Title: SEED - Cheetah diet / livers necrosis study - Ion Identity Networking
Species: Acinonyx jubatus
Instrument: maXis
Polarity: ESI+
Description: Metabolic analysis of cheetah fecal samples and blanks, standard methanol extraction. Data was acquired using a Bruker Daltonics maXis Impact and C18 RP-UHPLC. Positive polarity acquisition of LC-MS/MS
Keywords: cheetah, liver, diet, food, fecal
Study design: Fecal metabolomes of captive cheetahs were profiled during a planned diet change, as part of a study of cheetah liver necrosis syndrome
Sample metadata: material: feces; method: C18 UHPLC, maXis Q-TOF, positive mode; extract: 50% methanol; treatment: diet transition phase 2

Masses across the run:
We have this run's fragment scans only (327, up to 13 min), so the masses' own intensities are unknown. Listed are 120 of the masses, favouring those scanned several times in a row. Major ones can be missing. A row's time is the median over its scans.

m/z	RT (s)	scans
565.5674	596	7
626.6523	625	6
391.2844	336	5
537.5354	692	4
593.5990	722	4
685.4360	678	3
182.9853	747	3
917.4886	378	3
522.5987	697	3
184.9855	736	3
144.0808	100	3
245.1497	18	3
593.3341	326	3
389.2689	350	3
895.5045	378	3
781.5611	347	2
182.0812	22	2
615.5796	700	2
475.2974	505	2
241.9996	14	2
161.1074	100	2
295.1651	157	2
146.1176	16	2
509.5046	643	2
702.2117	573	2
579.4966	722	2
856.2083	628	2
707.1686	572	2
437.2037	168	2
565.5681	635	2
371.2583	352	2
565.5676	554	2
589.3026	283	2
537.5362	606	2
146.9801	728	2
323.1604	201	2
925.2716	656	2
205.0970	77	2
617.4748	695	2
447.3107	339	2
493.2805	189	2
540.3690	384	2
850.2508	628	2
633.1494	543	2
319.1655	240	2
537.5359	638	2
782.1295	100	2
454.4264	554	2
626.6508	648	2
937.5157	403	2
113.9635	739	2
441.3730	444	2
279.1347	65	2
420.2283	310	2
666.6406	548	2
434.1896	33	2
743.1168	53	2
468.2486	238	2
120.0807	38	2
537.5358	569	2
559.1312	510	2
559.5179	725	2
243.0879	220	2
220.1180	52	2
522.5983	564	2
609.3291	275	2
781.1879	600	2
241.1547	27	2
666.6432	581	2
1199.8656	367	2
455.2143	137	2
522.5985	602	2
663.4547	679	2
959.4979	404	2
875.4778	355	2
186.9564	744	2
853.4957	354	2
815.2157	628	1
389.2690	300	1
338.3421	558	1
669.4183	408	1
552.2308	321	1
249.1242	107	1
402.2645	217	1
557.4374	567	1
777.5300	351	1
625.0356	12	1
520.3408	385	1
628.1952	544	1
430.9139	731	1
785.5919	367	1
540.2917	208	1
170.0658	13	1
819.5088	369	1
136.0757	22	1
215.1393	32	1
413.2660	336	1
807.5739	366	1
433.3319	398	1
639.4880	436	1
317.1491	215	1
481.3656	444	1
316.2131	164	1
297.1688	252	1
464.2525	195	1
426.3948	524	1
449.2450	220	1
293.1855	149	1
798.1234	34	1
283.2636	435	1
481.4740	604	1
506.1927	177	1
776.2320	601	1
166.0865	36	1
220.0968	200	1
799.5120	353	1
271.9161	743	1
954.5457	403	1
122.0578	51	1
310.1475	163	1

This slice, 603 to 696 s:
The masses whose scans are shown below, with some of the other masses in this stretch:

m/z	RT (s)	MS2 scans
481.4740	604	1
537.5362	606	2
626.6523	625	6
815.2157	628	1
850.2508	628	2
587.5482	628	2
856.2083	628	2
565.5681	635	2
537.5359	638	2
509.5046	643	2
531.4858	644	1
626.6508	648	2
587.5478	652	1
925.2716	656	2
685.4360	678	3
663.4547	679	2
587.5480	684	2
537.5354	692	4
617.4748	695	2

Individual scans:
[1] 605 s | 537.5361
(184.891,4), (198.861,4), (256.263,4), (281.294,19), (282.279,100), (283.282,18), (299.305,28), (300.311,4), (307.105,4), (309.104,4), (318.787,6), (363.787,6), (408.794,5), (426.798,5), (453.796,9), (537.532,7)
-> [M+H]+ of C34H68N2O2; a weak lead is N-[2-(hexadecanoylamino)ethyl]hexadecanamide, CCCCCCCCCCCCCCCC(=O)NCCNC(=O)CCCCCCCCCCCCCCC or something close to it. Likely class: Fatty Acyls. This scan alone may not settle the call.

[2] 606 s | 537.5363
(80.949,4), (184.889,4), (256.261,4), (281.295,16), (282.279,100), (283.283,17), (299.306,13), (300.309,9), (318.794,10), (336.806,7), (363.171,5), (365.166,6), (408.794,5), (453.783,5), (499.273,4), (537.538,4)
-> [M+H]+ of C34H68N2O2; a weak lead is N-[2-(hexadecanoylamino)ethyl]hexadecanamide, CCCCCCCCCCCCCCCC(=O)NCCNC(=O)CCCCCCCCCCCCCCC or something close to it.

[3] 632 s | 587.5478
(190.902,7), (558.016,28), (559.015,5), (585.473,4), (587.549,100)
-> The ion is C36H72N2NaO2+. This ion alone may not settle the call.

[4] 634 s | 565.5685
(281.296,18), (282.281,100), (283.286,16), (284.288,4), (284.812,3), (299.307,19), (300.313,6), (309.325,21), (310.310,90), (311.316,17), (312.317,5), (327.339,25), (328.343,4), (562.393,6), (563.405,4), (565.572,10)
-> Ion formula probably C36H73N2O2+. The call may need more than this one scan.

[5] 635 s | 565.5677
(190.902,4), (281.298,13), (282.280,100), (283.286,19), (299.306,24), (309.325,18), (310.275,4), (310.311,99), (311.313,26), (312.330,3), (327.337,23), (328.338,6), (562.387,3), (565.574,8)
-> [M+H]+ of C36H72N2O2; probably N-[2-(hexadecanoylamino)ethyl]octadecanamide, CCCCCCCCCCCCCCCCCC(=O)NCCNC(=O)CCCCCCCCCCCCCCC or a near isomer. Likely class: Fatty Acyls.

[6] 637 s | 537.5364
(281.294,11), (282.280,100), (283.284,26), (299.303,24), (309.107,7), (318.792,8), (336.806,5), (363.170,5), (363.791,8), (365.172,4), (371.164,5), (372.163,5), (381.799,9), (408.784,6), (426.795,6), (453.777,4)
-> [M+H]+ of C34H68N2O2; a weak lead is N-[2-(hexadecanoylamino)ethyl]hexadecanamide, CCCCCCCCCCCCCCCC(=O)NCCNC(=O)CCCCCCCCCCCCCCC or something close to it.

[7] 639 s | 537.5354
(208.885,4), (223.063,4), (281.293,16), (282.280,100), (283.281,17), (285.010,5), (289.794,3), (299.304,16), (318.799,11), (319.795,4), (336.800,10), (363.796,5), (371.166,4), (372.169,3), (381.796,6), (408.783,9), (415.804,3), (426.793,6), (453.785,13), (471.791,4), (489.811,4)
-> [M+H]+ of C34H68N2O2; a weak lead is N-[2-(hexadecanoylamino)ethyl]hexadecanamide, CCCCCCCCCCCCCCCC(=O)NCCNC(=O)CCCCCCCCCCCCCCC or something close to it. Likely class: Fatty Acyls.

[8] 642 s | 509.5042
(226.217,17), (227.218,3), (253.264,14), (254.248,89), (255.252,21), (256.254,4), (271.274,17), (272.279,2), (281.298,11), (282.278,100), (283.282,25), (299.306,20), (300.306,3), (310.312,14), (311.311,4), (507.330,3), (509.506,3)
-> Fragments: 310.312 C20H40NO+, 299.306 C18H39N2O+, 282.278 C18H36NO+, 271.274 C16H35N2O+, 254.248 C16H32NO+, 226.217 C14H28NO+. [M+H]+ of C32H64N2O2; a weak lead is N-[2-(tetradecanoylamino)ethyl]hexadecanamide, CCCCCCCCCCCCCCCC(=O)NCCNC(=O)CCCCCCCCCCCCC or something close to it. Likely class: Fatty Acyls.

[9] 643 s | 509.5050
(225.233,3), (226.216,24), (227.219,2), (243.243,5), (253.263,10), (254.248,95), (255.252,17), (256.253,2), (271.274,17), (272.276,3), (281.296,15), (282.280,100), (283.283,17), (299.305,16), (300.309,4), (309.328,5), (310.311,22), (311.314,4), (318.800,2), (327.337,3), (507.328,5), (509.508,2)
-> Peaks explained: 310.311 C20H40NO+, 282.280 C18H36NO+, 254.248 C16H32NO+, 226.216 C14H28NO+. [M+H]+ of C32H64N2O2; a weak lead is N-[2-(tetradecanoylamino)ethyl]hexadecanamide, CCCCCCCCCCCCCCCC(=O)NCCNC(=O)CCCCCCCCCCCCC or something close to it. Likely class: Fatty Acyls.

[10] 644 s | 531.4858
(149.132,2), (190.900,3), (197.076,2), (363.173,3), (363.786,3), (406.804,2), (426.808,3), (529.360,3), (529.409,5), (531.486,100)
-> Elutes with scan 8, and the two masses fit one molecule, C32H64N2O2, as [M+H]+ there and [M+Na]+ here. The ion is then C32H64N2NaO2+.

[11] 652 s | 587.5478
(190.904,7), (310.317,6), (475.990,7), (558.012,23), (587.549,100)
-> The ion is C36H72N2NaO2+. This ion alone may not settle the call.

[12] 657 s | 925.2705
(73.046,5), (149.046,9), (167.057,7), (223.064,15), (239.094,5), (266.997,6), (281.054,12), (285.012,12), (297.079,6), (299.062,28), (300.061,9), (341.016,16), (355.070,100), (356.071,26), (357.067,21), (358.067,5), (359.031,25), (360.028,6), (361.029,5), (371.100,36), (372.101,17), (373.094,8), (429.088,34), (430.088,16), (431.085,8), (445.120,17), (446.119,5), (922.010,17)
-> Low-mass fragments fit 167.057 C6H7N4O2+, 149.046 C6H5N4O+.

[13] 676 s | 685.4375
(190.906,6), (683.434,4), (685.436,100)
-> The ion is C42H63NaO4P+. This ion alone may not settle the call.

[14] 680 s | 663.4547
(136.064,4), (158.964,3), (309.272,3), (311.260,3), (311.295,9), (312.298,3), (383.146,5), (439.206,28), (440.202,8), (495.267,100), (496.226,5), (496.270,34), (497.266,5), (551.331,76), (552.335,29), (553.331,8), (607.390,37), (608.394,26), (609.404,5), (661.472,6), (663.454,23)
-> Fragments: 551.331 C34H48O4P+, 495.267 C30H40O4P+. Level 2: Tris(2,4-di-tert-butylphenyl)phosphate | C42H63O4P | [M+H]+ | CC(C)(C)c1ccc(OP(=O)(Oc2ccc(C(C)(C)C)cc2C(C)(C)C)Oc2ccc(C(C)(C)C)cc2C(C)(C)C)c(C(C)(C)C)c1 No standard was run, so an isomer is possible. Belongs to Organic acids and derivatives > Organic phosphoric acids and derivatives.

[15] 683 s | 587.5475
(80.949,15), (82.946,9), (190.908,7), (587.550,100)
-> Likely inorganic or metal-containing ion.

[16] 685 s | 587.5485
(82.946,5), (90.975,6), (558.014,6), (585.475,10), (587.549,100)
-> Likely inorganic or metal-containing ion. This scan alone may not settle the call.

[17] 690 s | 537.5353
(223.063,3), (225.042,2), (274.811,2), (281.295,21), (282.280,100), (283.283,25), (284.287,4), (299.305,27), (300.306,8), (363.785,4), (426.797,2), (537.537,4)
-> [M+H]+ of C34H68N2O2; a weak lead is N-[2-(hexadecanoylamino)ethyl]hexadecanamide, CCCCCCCCCCCCCCCC(=O)NCCNC(=O)CCCCCCCCCCCCCCC or something close to it.

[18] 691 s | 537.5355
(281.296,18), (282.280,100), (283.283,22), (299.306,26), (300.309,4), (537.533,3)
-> [M+H]+ of C34H68N2O2; a weak lead is N-[2-(hexadecanoylamino)ethyl]hexadecanamide, CCCCCCCCCCCCCCCC(=O)NCCNC(=O)CCCCCCCCCCCCCCC or something close to it. Likely class: Fatty Acyls.

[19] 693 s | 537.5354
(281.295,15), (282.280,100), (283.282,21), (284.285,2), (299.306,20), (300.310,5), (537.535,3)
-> [M+H]+ of C34H68N2O2; a weak lead is N-[2-(hexadecanoylamino)ethyl]hexadecanamide, CCCCCCCCCCCCCCCC(=O)NCCNC(=O)CCCCCCCCCCCCCCC or something close to it. Likely class: Fatty Acyls.

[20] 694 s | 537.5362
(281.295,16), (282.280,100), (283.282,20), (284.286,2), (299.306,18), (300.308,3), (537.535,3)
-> Assigned ions: 299.306 C18H39N2O+, 282.280 C18H36NO+, 281.295 C18H37N2+. [M+H]+ of C34H68N2O2; a weak lead is N-[2-(hexadecanoylamino)ethyl]hexadecanamide, CCCCCCCCCCCCCCCC(=O)NCCNC(=O)CCCCCCCCCCCCCCC or something close to it. Likely class: Fatty Acyls.

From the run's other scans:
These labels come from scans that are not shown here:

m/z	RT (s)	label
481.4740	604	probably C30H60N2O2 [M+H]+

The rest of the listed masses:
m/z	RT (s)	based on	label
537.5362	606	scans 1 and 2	tentatively N-[2-(hexadecanoylamino)ethyl]hexadecanamide or an isomer, C34H68N2O2 [M+H]+, usually a lab contaminant
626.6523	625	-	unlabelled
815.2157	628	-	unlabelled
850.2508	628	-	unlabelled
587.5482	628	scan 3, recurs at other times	probably C36H72N2NaO2+ (perhaps background, or a peak's tail)
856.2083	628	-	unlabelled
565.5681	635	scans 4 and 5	likely N-[2-(hexadecanoylamino)ethyl]octadecanamide or an isomer, C36H72N2O2 [M+H]+, usually a lab contaminant
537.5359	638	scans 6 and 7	tentatively N-[2-(hexadecanoylamino)ethyl]hexadecanamide or an isomer, C34H68N2O2 [M+H]+, usually a lab contaminant
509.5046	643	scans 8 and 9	tentatively N-[2-(tetradecanoylamino)ethyl]hexadecanamide or an isomer, C32H64N2O2 [M+H]+, usually a lab contaminant
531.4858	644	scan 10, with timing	probably [M+Na]+ of the molecule that gives 509.5046 (C32H64N2O2), usually a lab contaminant
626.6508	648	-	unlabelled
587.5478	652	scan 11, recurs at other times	probably C36H72N2NaO2+ (perhaps background, or a peak's tail)
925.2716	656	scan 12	unlabelled
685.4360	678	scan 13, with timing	probably [M+Na]+ of the molecule that gives 663.4547 (putatively Tris(2,4-di-tert-butylphenyl)phosphate), usually a lab contaminant
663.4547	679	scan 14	putatively Tris(2,4-di-tert-butylphenyl)phosphate, C42H63O4P [M+H]+, usually a lab contaminant
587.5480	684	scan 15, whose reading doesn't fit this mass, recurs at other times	unlabelled (perhaps background, or a peak's tail)
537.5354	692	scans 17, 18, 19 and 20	tentatively N-[2-(hexadecanoylamino)ethyl]hexadecanamide or an isomer, C34H68N2O2 [M+H]+, usually a lab contaminant
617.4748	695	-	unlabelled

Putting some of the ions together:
- At 643 s, 2 masses probably come from one molecule, tentatively N-[2-(tetradecanoylamino)ethyl]hexadecanamide or an isomer (C32H64N2O2), usually a lab contaminant: 509.5046 [M+H]+ and 531.4858 [M+Na]+.
- At 679 s, 2 masses probably come from one molecule, putatively Tris(2,4-di-tert-butylphenyl)phosphate (C42H63O4P), usually a lab contaminant: 663.4547 [M+H]+ and 685.4360 [M+Na]+.